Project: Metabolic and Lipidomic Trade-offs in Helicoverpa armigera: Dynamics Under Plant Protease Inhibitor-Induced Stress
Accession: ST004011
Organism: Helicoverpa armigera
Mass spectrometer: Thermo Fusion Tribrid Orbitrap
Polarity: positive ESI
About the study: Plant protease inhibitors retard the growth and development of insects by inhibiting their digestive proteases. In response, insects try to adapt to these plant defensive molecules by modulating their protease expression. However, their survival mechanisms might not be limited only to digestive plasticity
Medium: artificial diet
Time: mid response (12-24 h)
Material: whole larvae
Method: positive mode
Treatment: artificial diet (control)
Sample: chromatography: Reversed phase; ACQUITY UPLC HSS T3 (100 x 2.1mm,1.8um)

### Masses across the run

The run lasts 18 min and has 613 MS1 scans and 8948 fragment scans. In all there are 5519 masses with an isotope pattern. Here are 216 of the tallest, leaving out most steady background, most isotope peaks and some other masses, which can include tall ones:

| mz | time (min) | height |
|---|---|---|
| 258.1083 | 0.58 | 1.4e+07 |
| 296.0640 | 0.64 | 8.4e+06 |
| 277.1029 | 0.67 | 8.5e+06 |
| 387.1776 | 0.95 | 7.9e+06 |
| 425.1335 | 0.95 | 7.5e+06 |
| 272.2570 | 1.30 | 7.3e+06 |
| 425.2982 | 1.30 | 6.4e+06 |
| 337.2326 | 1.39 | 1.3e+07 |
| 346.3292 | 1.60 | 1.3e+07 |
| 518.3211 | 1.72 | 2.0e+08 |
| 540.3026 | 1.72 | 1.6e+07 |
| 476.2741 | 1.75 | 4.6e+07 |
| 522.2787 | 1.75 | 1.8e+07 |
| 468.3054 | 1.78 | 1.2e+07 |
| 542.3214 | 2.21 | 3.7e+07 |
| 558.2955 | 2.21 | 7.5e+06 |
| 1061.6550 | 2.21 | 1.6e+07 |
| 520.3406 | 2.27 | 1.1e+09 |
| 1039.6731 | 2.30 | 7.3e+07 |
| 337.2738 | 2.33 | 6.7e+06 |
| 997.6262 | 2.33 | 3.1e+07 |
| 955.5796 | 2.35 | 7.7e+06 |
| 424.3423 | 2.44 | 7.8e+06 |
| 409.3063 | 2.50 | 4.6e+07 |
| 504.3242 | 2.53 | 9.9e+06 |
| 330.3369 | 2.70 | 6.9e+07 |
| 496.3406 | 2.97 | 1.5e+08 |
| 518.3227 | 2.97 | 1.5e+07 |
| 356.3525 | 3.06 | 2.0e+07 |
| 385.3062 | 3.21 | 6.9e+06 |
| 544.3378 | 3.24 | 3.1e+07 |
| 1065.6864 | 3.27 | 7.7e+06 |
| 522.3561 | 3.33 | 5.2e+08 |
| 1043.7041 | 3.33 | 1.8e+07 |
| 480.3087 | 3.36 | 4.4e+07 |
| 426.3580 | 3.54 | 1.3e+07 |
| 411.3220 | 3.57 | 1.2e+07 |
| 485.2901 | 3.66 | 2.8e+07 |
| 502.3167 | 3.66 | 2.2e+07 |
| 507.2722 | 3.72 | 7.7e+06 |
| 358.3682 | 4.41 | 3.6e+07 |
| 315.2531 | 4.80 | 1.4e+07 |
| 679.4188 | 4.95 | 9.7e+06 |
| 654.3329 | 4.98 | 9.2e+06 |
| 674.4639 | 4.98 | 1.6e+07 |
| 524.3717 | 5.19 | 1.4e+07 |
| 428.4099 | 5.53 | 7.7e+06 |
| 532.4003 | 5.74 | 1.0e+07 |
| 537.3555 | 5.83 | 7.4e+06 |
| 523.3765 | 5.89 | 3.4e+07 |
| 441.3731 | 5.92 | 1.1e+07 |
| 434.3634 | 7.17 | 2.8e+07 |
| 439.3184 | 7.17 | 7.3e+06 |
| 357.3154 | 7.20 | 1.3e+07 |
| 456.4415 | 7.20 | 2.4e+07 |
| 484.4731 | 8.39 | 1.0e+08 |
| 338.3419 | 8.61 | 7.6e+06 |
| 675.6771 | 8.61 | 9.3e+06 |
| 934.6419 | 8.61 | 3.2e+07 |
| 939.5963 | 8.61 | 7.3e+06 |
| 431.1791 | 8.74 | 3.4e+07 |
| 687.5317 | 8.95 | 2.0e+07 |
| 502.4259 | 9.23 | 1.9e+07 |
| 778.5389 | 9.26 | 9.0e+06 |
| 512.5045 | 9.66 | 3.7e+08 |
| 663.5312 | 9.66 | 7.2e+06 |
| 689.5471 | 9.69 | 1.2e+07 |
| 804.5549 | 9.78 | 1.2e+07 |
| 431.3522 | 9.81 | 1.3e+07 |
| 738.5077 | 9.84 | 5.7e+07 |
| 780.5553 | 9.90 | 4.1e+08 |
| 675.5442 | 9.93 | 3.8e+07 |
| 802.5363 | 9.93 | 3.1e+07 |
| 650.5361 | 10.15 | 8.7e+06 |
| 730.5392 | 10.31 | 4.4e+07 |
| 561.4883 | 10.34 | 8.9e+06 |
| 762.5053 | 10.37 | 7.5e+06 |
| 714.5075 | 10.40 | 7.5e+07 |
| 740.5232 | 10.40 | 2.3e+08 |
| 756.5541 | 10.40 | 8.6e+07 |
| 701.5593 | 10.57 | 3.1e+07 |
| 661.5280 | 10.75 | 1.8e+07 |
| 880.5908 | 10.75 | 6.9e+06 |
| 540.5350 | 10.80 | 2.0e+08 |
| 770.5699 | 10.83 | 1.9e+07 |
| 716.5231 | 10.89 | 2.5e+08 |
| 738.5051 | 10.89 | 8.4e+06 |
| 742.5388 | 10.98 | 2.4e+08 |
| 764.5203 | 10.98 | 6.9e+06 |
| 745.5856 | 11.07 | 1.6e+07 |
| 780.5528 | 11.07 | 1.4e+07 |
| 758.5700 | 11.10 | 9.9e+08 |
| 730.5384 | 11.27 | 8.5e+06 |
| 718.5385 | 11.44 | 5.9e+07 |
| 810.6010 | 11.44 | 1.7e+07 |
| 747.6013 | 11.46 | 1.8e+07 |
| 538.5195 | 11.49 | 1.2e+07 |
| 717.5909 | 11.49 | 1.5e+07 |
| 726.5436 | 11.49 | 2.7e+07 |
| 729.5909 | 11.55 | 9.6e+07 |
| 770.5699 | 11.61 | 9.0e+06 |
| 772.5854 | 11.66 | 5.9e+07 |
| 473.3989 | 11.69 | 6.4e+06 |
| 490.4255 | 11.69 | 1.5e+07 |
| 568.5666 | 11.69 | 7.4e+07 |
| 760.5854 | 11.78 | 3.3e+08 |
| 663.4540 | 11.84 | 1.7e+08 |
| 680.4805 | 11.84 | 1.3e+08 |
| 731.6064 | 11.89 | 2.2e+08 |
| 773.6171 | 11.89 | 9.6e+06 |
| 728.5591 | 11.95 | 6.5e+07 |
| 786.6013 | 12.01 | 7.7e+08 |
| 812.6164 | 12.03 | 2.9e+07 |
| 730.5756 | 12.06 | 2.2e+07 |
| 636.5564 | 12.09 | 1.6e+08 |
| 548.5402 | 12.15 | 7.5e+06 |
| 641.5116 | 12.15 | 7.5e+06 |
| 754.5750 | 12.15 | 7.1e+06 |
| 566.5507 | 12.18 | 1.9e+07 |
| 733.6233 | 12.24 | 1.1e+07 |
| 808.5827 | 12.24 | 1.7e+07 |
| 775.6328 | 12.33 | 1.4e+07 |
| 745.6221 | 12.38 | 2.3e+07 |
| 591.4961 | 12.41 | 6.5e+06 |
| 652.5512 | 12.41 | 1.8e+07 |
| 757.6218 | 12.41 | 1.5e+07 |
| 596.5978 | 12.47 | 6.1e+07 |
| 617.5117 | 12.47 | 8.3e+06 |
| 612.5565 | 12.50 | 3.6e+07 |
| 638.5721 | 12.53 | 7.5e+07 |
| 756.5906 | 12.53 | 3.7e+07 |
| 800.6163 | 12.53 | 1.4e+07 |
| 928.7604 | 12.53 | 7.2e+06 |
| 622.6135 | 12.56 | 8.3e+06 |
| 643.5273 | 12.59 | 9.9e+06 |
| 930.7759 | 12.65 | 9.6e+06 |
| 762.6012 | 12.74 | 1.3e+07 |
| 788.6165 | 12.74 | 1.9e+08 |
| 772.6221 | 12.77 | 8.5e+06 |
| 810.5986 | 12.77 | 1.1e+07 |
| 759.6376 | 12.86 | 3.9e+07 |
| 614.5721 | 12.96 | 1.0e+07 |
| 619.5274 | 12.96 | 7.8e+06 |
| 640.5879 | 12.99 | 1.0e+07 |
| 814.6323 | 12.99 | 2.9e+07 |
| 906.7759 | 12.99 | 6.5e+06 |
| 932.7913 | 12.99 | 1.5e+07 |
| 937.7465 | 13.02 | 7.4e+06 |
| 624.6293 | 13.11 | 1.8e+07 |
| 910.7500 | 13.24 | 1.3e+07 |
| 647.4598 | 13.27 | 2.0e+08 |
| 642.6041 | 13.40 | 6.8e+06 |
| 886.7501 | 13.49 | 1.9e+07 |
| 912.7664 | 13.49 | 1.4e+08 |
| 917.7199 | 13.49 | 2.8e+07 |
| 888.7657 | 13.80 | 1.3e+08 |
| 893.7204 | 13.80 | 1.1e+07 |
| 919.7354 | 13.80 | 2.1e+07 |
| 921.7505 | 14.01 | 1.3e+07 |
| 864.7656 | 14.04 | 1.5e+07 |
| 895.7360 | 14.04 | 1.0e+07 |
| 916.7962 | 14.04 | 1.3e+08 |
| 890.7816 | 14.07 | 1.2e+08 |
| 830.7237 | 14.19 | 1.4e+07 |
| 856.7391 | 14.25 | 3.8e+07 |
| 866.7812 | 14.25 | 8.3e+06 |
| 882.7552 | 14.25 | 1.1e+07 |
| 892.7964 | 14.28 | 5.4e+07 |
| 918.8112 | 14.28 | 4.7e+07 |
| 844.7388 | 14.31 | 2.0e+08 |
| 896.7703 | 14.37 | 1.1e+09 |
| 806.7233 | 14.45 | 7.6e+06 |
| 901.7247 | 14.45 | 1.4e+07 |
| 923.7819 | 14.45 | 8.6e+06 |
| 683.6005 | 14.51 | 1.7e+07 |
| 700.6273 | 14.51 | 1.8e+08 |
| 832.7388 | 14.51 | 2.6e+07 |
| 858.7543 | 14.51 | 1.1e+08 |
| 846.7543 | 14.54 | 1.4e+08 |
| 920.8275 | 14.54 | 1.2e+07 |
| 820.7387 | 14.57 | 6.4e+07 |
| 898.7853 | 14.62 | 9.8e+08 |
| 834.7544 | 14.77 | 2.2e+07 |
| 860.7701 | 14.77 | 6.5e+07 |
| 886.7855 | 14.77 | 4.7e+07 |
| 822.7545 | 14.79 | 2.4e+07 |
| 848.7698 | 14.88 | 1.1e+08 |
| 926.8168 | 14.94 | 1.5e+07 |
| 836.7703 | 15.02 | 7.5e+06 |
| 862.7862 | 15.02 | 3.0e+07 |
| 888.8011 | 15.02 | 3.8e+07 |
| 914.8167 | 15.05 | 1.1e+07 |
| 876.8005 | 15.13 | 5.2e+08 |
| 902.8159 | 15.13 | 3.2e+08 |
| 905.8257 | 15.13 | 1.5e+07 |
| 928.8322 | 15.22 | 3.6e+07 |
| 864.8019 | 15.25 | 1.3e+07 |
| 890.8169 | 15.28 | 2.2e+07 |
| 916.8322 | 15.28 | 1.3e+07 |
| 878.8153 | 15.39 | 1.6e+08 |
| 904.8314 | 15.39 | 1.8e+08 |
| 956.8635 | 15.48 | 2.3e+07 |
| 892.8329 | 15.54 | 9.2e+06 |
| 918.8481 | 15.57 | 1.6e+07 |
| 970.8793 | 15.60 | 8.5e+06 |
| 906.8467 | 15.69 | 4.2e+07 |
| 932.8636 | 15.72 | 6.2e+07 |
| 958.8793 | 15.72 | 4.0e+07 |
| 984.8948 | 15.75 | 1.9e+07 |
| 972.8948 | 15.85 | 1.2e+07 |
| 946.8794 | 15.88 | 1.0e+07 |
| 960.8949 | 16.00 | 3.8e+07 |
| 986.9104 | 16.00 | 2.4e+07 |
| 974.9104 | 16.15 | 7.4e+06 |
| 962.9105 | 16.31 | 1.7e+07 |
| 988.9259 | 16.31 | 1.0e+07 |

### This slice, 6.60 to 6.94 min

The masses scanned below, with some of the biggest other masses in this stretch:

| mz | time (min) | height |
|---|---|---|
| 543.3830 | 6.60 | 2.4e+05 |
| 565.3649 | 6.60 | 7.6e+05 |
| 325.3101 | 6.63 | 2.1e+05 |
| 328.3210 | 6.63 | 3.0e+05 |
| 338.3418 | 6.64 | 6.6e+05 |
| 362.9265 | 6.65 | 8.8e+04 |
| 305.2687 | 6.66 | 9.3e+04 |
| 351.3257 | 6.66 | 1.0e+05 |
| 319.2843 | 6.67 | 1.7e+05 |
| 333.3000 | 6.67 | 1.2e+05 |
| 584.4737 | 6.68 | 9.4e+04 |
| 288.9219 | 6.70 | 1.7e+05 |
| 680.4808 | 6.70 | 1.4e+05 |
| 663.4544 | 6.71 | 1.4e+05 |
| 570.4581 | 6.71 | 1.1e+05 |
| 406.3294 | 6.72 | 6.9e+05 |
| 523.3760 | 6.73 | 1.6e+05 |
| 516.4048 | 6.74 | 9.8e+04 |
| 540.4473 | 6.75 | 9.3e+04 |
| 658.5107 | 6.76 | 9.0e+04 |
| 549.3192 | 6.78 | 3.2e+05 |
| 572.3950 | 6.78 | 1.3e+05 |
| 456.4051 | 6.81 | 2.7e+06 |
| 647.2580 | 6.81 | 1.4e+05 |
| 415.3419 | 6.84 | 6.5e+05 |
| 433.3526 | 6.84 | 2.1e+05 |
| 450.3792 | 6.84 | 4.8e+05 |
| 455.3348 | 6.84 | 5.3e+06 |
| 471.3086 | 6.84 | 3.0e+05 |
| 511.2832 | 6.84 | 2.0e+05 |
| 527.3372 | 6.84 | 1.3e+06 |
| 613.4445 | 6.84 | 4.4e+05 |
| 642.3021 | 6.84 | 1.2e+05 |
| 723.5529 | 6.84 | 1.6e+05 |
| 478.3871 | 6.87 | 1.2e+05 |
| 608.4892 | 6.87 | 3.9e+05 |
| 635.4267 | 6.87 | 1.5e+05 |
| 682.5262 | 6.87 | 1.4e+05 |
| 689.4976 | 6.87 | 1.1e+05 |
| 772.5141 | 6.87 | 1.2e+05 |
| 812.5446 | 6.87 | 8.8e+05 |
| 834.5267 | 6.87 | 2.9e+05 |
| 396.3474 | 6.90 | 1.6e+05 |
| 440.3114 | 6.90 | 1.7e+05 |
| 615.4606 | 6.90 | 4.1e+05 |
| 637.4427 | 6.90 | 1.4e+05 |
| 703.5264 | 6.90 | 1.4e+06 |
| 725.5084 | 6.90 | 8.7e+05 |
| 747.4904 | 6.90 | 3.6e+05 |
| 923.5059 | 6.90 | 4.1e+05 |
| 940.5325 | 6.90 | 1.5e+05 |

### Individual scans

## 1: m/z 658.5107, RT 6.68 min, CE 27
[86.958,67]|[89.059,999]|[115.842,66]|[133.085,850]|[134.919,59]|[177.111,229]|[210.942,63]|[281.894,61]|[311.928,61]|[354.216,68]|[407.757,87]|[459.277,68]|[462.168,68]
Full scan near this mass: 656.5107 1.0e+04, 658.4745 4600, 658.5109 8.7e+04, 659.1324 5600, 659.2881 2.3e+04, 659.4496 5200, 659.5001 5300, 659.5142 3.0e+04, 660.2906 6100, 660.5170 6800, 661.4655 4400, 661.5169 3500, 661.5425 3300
Likely formula C33H68O11 ([M+NH4]+, ion C33H72NO11+). Confidence 0.76.
Peaks: 459.277 C20H43O11+; 177.111 C8H17O4+; 133.085 C6H13O3+; 89.059 C4H9O2+
Structure candidates for C33H68O11 [M+NH4]+, most likely first: C13-Alcohol-10-ethoxylate, CCCCCCCCCCCCCOCCOCCOCCOCCOCCOCCOCCOCCOCCOCCO 0.23; CCCCCCCCCCCC(C)OCCOCCOCCOCCOCCOCCOCCOCCOCCOCCO 0.20; CC(C)CCCCCCCCCCOCCOCCOCCOCCOCCOCCOCCOCCOCCOCCO 0.05; none of these 0.52

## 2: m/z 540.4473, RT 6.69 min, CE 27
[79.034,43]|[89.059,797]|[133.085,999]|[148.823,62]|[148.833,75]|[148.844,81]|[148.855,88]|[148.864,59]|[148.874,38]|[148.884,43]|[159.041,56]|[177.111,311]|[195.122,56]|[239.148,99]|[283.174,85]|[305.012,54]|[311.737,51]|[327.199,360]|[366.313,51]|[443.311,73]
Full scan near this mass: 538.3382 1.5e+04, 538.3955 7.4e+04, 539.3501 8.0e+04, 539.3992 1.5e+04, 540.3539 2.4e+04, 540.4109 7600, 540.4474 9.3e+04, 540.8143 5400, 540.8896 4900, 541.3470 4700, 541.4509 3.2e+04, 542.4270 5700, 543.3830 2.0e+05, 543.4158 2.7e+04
[M+NH4]+ of C28H58O8; a weak lead is CCCCCCCCCCCCCCOCCOCCOCCOCCOCCOCCOCCO or something close to it. Confidence 0.57.
Peaks: 327.199 C14H31O8+; 283.174 C12H27O7+; 239.148 C10H23O6+; 195.122 C8H19O5+

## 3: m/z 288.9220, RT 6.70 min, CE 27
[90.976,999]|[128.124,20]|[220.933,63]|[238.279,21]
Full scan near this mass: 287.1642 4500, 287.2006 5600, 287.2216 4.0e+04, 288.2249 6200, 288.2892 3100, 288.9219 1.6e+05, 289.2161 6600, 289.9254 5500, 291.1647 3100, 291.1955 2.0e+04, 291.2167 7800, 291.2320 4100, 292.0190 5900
Reads as inorganic or metal-containing ion. Confidence 0.65.

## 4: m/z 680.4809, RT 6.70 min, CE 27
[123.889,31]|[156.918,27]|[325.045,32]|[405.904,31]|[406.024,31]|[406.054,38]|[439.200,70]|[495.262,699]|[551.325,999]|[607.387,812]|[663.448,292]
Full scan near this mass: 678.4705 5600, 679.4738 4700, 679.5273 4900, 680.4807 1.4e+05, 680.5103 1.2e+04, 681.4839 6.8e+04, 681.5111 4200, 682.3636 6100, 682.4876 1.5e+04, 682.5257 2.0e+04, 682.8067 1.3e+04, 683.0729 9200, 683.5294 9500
[M+NH4]+ of C42H63O4P; probably Tris(2,4-di-tert-butylphenyl)phosphate, CC(C)(C)c1ccc(OP(=O)(Oc2ccc(C(C)(C)C)cc2C(C)(C)C)Oc2ccc(C(C)(C)C)cc2C(C)(C)C)c(C(C)(C)C)c1 or a near isomer. Confidence 0.75.
Peaks: 663.448 C42H64O4P+; 607.387 C38H56O4P+; 551.325 C34H48O4P+; 495.262 C30H40O4P+; 439.200 C26H32O4P+
Structure candidates for C42H63O4P [M+NH4]+, most likely first: Tris(2,4-di-tert-butylphenyl)phosphate, CC(C)(C)c1ccc(OP(=O)(Oc2ccc(C(C)(C)C)cc2C(C)(C)C)Oc2ccc(C(C)(C)C)cc2C(C)(C)C)c(C(C)(C)C)c1 0.35; tris(3,5-ditert-butylphenyl) phosphate, CC(C)(C)c1cc(OP(=O)(Oc2cc(C(C)(C)C)cc(C(C)(C)C)c2)Oc2cc(C(C)(C)C)cc(C(C)(C)C)c2)cc(C(C)(C)C)c1 0.04; none of these 0.61

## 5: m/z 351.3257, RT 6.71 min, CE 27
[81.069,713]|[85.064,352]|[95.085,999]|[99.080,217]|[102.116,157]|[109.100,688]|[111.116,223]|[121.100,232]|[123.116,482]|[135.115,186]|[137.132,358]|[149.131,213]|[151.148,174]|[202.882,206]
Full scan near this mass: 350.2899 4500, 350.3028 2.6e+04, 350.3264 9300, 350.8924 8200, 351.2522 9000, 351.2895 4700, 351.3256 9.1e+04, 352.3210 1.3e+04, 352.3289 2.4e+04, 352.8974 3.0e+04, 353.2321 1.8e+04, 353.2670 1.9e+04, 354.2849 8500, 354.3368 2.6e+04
Tentative composition C23H43O2+. Confidence 0.77.
Peaks: 151.148 C11H19+; 149.131 C11H17+; 137.132 C10H17+; 135.115 C10H15+; 123.116 C9H15+; 121.100 C9H13+; 111.116 C8H15+; 109.100 C8H13+; 99.080 C6H11O+; 95.085 C7H11+; 85.064 C5H9O+; 81.069 C6H9+

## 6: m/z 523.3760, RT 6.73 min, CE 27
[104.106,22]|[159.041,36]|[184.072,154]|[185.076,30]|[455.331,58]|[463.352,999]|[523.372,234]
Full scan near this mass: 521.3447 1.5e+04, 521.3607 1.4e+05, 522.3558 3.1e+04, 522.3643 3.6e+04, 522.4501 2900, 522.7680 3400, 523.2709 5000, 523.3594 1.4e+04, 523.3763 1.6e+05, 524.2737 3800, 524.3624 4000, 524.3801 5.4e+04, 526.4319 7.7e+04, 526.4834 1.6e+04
Likely formula C32H52O4 ([M+Na]+, ion C32H52NaO4+). Confidence 0.93.
Peaks: 523.372 precursor; 463.352 C30H48NaO2+

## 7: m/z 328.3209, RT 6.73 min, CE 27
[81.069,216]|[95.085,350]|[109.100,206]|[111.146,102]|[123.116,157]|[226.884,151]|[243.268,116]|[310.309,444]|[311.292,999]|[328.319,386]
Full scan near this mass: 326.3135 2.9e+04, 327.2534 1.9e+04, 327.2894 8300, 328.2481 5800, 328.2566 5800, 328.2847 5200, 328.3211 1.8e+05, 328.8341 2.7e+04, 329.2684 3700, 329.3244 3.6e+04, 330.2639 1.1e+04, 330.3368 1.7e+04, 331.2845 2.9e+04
[M+H]+ of C20H41NO2; probably NAE 18:0, CCCCCCCCCCCCCCCCCC(=O)NCCO or a near isomer. Confidence 0.79. Likely class: Organonitrogen compounds.
Peaks: 328.319 precursor; 311.292 C20H39O2+; 310.309 C20H40NO+; 243.268 C16H35O+; 123.116 C9H15+; 109.100 C8H13+; 95.085 C7H11+; 81.069 C6H9+

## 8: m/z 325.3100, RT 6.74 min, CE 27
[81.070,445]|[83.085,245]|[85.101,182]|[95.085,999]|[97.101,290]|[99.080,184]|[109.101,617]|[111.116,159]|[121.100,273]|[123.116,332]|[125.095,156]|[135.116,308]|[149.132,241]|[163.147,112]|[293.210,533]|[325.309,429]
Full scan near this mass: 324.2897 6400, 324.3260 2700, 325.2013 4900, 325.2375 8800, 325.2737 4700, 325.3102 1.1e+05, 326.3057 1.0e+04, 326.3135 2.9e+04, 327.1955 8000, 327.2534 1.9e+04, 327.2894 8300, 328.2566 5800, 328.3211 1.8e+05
The ion is C21H41O2+. Confidence 1.00.
Peaks: 325.309 precursor; 163.147 C12H19+; 149.132 C11H17+; 135.116 C10H15+; 125.095 C8H13O+; 123.116 C9H15+; 121.100 C9H13+; 111.116 C8H15+; 109.101 C8H13+; 99.080 C6H11O+; 97.101 C7H13+; 95.085 C7H11+; 85.101 C6H13+; 83.085 C6H11+; 81.070 C6H9+

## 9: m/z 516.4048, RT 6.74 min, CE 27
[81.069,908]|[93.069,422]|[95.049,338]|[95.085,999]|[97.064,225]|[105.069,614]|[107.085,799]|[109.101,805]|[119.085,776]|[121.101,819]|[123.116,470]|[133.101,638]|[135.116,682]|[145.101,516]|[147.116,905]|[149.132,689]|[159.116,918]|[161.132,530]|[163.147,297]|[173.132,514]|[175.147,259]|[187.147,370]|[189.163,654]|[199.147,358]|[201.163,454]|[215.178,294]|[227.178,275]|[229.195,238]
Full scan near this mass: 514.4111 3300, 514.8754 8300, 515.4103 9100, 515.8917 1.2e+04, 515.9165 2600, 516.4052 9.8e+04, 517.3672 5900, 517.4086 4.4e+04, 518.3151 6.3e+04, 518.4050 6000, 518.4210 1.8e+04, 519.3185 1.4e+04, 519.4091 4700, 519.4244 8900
The ion is C32H54NO4+. Confidence 0.99.
Peaks: 229.195 C17H25+; 227.178 C17H23+; 215.178 C16H23+; 201.163 C15H21+; 199.147 C15H19+; 189.163 C14H21+; 187.147 C14H19+; 175.147 C13H19+; 173.132 C13H17+; 163.147 C12H19+; 161.132 C12H17+; 159.116 C12H15+; 149.132 C11H17+; 147.116 C11H15+; 145.101 C11H13+; 135.116 C10H15+; 133.101 C10H13+; 123.116 C9H15+; 121.101 C9H13+; 119.085 C9H11+; 109.101 C8H13+; 107.085 C8H11+; 105.069 C8H9+; 97.064 C6H9O+; 95.085 C7H11+; 95.049 C6H7O+; 93.069 C7H9+; 81.069 C6H9+

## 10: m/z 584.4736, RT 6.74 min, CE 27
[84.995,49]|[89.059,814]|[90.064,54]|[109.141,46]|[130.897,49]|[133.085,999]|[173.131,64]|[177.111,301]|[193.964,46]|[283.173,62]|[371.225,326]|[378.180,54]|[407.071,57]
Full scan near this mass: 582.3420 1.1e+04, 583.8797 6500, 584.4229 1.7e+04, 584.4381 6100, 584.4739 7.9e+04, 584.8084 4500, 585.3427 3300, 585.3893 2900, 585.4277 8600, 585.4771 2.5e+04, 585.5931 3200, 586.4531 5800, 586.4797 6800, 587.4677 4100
[M+NH4]+ of C30H62O9; a weak lead is CCCCCCCCCCCCCCOCCOCCOCCOCCOCCOCCOCCOCCO or something close to it. Confidence 0.59.
Peaks: 371.225 C16H35O9+; 283.173 C12H27O7+; 177.111 C8H17O4+; 173.131 C13H17+; 133.085 C6H13O3+; 89.059 C4H9O2+

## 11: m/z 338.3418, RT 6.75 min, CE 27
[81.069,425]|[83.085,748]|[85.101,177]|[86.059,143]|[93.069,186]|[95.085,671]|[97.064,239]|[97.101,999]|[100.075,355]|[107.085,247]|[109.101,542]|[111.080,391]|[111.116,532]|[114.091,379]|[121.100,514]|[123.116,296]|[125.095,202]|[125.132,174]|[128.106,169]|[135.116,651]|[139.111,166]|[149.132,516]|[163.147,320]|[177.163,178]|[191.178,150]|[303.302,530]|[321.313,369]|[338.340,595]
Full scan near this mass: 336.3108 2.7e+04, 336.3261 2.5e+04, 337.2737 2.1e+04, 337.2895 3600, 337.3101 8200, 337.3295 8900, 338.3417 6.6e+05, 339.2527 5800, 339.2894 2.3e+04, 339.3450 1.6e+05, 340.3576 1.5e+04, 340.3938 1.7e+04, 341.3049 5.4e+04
The ion is C22H44NO+. May be an in-source fragment. Confidence 1.00.
Peaks: 338.340 precursor; 321.313 C22H41O+; 303.302 C22H39+; 177.163 C13H21+; 163.147 C12H19+; 149.132 C11H17+; 139.111 C9H15O+; 135.116 C10H15+; 128.106 C7H14NO+; 125.132 C9H17+; 125.095 C8H13O+; 123.116 C9H15+; 121.100 C9H13+; 114.091 C6H12NO+; 111.116 C8H15+; 111.080 C7H11O+; 109.101 C8H13+; 107.085 C8H11+; 100.075 C5H10NO+; 97.101 C7H13+; 97.064 C6H9O+; 95.085 C7H11+; 93.069 C7H9+; 86.059 C4H8NO+; 85.101 C6H13+; 83.085 C6H11+; 81.069 C6H9+

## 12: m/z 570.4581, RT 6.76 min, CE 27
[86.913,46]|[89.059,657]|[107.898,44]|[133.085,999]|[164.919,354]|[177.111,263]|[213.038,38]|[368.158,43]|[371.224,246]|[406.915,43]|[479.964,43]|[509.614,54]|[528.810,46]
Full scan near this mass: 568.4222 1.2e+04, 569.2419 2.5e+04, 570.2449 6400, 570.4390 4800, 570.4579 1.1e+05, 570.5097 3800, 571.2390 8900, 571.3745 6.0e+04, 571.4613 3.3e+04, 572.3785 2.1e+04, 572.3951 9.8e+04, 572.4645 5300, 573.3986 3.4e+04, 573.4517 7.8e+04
Likely formula C29H60O9 ([M+NH4]+, ion C29H64NO9+). Confidence 0.92.
Peaks: 371.224 C16H35O9+; 177.111 C8H17O4+; 133.085 C6H13O3+; 89.059 C4H9O2+
Structure candidates for C29H60O9 [M+NH4]+, most likely first: CCCCCCCCCCCC(C)OCCOCCOCCOCCOCCOCCOCCOCCO 0.26; CCCCCCCCCCCCCOCCOCCOCCOCCOCCOCCOCCOCCO 0.14; CCCCCCCCCCC(CC)OCCOCCOCCOCCOCCOCCOCCOCCO (in silico) 0.04; CCCCCCC(CCCCCC)OCCOCCOCCOCCOCCOCCOCCOCCO (in silico) 0.03; none of these 0.53

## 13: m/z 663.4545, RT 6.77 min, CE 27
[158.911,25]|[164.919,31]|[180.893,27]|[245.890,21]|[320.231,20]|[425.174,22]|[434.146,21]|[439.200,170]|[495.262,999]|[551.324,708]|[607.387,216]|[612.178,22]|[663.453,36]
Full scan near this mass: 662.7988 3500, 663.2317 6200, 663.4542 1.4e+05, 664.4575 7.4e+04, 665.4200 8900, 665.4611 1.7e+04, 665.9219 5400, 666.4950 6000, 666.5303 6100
[M+H]+ of C42H63O4P; probably Tris(2,4-di-tert-butylphenyl)phosphate, CC(C)(C)c1ccc(OP(=O)(Oc2ccc(C(C)(C)C)cc2C(C)(C)C)Oc2ccc(C(C)(C)C)cc2C(C)(C)C)c(C(C)(C)C)c1 or a near isomer. Confidence 0.75.
Peaks: 663.453 precursor; 607.387 C38H56O4P+; 551.324 C34H48O4P+; 495.262 C30H40O4P+; 439.200 C26H32O4P+
Structure candidates for C42H63O4P [M+H]+, most likely first: Tris(2,4-di-tert-butylphenyl)phosphate, CC(C)(C)c1ccc(OP(=O)(Oc2ccc(C(C)(C)C)cc2C(C)(C)C)Oc2ccc(C(C)(C)C)cc2C(C)(C)C)c(C(C)(C)C)c1 0.40; tris(3,5-ditert-butylphenyl) phosphate, CC(C)(C)c1cc(OP(=O)(Oc2cc(C(C)(C)C)cc(C(C)(C)C)c2)Oc2cc(C(C)(C)C)cc(C(C)(C)C)c2)cc(C(C)(C)C)c1 0.04; none of these 0.56

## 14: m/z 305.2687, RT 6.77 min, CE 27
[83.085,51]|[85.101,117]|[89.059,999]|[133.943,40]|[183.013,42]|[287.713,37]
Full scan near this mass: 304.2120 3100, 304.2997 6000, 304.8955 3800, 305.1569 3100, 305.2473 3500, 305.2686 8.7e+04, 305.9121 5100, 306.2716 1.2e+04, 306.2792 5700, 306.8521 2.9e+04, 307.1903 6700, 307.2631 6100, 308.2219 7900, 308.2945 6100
Likely formula C17H36O4 ([M+H]+, ion C17H37O4+). Confidence 0.96. Likely class: Organooxygen compounds.
Peaks: 85.101 C6H13+; 83.085 C6H11+
Structure candidates for C17H36O4 [M+H]+, most likely first: CCCCCCCCCCOCCOCCOCC(C)O (in silico) 0.17; CCCCCCCCCCOCCOCCOCCCO (in silico) 0.03; none of these 0.80

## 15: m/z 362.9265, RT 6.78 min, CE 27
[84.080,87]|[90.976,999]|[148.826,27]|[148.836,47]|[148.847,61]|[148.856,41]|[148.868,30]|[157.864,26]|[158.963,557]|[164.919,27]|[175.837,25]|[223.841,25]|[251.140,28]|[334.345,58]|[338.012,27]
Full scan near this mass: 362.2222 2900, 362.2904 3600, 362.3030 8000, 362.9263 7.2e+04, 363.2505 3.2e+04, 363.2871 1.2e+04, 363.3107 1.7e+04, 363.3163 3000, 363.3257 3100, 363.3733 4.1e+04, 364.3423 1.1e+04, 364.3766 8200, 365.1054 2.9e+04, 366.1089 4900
Reads as salt cluster ion. Confidence 0.94. The spectrum may be mixed.

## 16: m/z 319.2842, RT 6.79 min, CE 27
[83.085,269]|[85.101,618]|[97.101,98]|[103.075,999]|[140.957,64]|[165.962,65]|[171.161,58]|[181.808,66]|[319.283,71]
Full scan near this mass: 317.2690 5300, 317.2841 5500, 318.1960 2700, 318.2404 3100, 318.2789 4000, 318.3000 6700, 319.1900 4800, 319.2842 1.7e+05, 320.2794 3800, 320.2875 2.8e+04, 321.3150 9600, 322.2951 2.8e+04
Likely formula C18H38O4 ([M+H]+, ion C18H39O4+). Confidence 0.95.
Peaks: 319.283 precursor; 103.075 C5H11O2+; 97.101 C7H13+; 85.101 C6H13+; 83.085 C6H11+
Structure candidates for C18H38O4 [M+H]+, most likely first: 1-[2-[2-(2-methoxyethoxy)ethoxy]ethoxy]undecane, CCCCCCCCCCCOCCOCCOCCOC 0.11; none of these 0.89

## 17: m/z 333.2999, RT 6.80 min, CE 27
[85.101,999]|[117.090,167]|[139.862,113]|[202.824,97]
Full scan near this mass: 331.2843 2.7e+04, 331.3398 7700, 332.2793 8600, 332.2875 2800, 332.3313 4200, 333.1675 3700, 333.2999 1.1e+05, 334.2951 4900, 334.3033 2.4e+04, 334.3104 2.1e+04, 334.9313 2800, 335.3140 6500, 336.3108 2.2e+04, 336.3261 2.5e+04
The ion is C19H41O4+. Confidence 0.92.
Peaks: 117.090 C6H13O2+; 85.101 C6H13+
Structure candidates for C19H40O4 [M+H]+, most likely first: 2-[2-[2-(2-propylheptoxy)propoxy]propoxy]propan-1-ol, CCCCCC(CCC)COC(C)COC(C)COC(C)CO 0.12; 2-[2-(2-decoxypropoxy)propoxy]propan-1-ol, CCCCCCCCCCOC(C)COC(C)COC(C)CO 0.05; 2-[2-(2-tridecoxyethoxy)ethoxy]ethanol, CCCCCCCCCCCCCOCCOCCOCCO 0.04; none of these 0.79

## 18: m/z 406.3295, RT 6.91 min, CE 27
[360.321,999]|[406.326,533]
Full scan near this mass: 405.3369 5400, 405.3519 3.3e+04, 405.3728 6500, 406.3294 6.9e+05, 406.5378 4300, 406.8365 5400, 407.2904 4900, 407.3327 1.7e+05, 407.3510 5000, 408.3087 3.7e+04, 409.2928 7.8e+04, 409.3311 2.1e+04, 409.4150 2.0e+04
Likely formula C23H45NO3 ([M+Na]+, ion C23H45NNaO3+). This ion alone may not settle the call. Confidence 0.86.
Peaks: 406.326 precursor; 360.321 C22H43NNaO+

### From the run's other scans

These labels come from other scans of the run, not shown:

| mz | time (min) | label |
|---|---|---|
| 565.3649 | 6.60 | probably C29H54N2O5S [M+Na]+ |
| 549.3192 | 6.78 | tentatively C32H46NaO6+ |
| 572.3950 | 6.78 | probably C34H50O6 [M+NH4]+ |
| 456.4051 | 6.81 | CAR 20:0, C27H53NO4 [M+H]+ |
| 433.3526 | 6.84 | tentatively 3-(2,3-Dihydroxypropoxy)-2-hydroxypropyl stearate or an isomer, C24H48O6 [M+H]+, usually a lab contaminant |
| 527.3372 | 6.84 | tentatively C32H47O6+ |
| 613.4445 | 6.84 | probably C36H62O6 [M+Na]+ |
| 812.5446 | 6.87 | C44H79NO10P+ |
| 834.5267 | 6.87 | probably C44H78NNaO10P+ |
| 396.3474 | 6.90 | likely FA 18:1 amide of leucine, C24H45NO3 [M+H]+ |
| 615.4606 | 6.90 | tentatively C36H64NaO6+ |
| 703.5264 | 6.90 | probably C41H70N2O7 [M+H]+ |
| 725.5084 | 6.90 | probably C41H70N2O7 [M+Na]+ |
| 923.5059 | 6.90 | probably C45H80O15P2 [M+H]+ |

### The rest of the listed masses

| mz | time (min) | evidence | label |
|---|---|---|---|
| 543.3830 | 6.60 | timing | probably [M+H]+ of the molecule that gives 565.3649 (C29H54N2O5S) |
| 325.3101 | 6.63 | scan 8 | C21H41O2+ |
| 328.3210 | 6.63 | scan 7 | likely NAE 18:0 or an isomer, C20H41NO2 [M+H]+ |
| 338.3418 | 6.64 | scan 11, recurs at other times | C22H44NO+ (perhaps background, or a peak's tail) |
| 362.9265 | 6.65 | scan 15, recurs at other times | probably a salt cluster ion (perhaps background, or a peak's tail) |
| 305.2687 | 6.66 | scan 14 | probably C17H36O4 [M+H]+ |
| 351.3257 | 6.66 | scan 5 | tentatively C23H43O2+ |
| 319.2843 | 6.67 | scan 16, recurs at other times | probably C18H38O4 [M+H]+ (perhaps background, or a peak's tail) |
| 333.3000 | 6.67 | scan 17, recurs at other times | C19H41O4+ (perhaps background, or a peak's tail) |
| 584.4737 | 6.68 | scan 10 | tentatively CCCCCCCCCCCCCCOCCOCCOCCOCCOCCOCCOCCOCCO or an isomer, C30H62O9 [M+NH4]+, usually a lab contaminant |
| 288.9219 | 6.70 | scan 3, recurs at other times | probably an inorganic or metal-containing ion (perhaps background, or a peak's tail) |
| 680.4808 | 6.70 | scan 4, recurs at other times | likely Tris(2,4-di-tert-butylphenyl)phosphate or an isomer, C42H63O4P [M+NH4]+, usually a lab contaminant (perhaps background, or a peak's tail) |
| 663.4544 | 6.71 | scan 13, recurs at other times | likely Tris(2,4-di-tert-butylphenyl)phosphate or an isomer, C42H63O4P [M+H]+, usually a lab contaminant (perhaps background, or a peak's tail) |
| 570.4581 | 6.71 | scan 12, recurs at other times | probably C29H60O9 [M+NH4]+ (perhaps background, or a peak's tail) |
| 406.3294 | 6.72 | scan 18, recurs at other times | probably C23H45NO3 [M+Na]+ (perhaps background, or a peak's tail) |
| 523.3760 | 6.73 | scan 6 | probably C32H52O4 [M+Na]+ |
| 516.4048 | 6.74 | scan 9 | C32H54NO4+ |
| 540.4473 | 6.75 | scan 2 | tentatively CCCCCCCCCCCCCCOCCOCCOCCOCCOCCOCCOCCO or an isomer, C28H58O8 [M+NH4]+, usually a lab contaminant |
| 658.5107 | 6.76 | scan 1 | probably C33H68O11 [M+NH4]+ |
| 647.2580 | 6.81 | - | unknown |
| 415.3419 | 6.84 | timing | probably [M+H-H2O]+ of the molecule that gives 433.3526 (C24H48O6), usually a lab contaminant |
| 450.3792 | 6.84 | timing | probably [M+NH4]+ of the molecule that gives 433.3526 (C24H48O6), usually a lab contaminant |
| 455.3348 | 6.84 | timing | probably [M+Na]+ of the molecule that gives 433.3526 (C24H48O6), usually a lab contaminant |
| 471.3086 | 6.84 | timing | probably [M+K]+ of the molecule that gives 433.3526 (C24H48O6), usually a lab contaminant |
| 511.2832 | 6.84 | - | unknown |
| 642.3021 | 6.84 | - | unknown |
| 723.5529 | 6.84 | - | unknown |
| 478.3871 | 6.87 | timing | probably [M+Na]+ of the molecule that gives 456.4051 (CAR 20:0) |
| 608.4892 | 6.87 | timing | probably [M+NH4]+ of the molecule that gives 613.4445 (C36H62O6) |
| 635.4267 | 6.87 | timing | probably [M+2Na-H]+ of the molecule that gives 613.4445 (C36H62O6) |
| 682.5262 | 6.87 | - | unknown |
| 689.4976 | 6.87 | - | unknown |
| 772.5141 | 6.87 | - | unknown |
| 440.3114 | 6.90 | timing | probably [M+2Na-H]+ of the molecule that gives 396.3474 (likely FA 18:1 amide of leucine) |
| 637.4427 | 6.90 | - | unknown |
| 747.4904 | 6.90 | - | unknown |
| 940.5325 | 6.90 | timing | probably [M+NH4]+ of the molecule that gives 923.5059 (C45H80O15P2) |

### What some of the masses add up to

- At 6.60 min, 2 masses probably come from one molecule, C29H54N2O5S: 565.3649 [M+Na]+ and 543.3830 [M+H]+.
- At 6.81 min, 2 masses probably come from one molecule, CAR 20:0 (C27H53NO4): 456.4051 [M+H]+ and 478.3871 [M+Na]+.
- At 6.84 min, 5 masses probably come from one molecule, tentatively 3-(2,3-Dihydroxypropoxy)-2-hydroxypropyl stearate or an isomer (C24H48O6), usually a lab contaminant: 433.3526 [M+H]+, 455.3348 [M+Na]+, 450.3792 [M+NH4]+, 471.3086 [M+K]+ and 415.3419 [M+H-H2O]+.
- At 6.84 min, 3 masses probably come from one molecule, C36H62O6: 613.4445 [M+Na]+, 608.4892 [M+NH4]+ and 635.4267 [M+2Na-H]+.
- At 6.90 min, 2 masses probably come from one molecule, likely FA 18:1 amide of leucine (C24H45NO3): 396.3474 [M+H]+ and 440.3114 [M+2Na-H]+.
- At 6.90 min, 2 masses probably come from one molecule, C45H80O15P2: 923.5059 [M+H]+ and 940.5325 [M+NH4]+.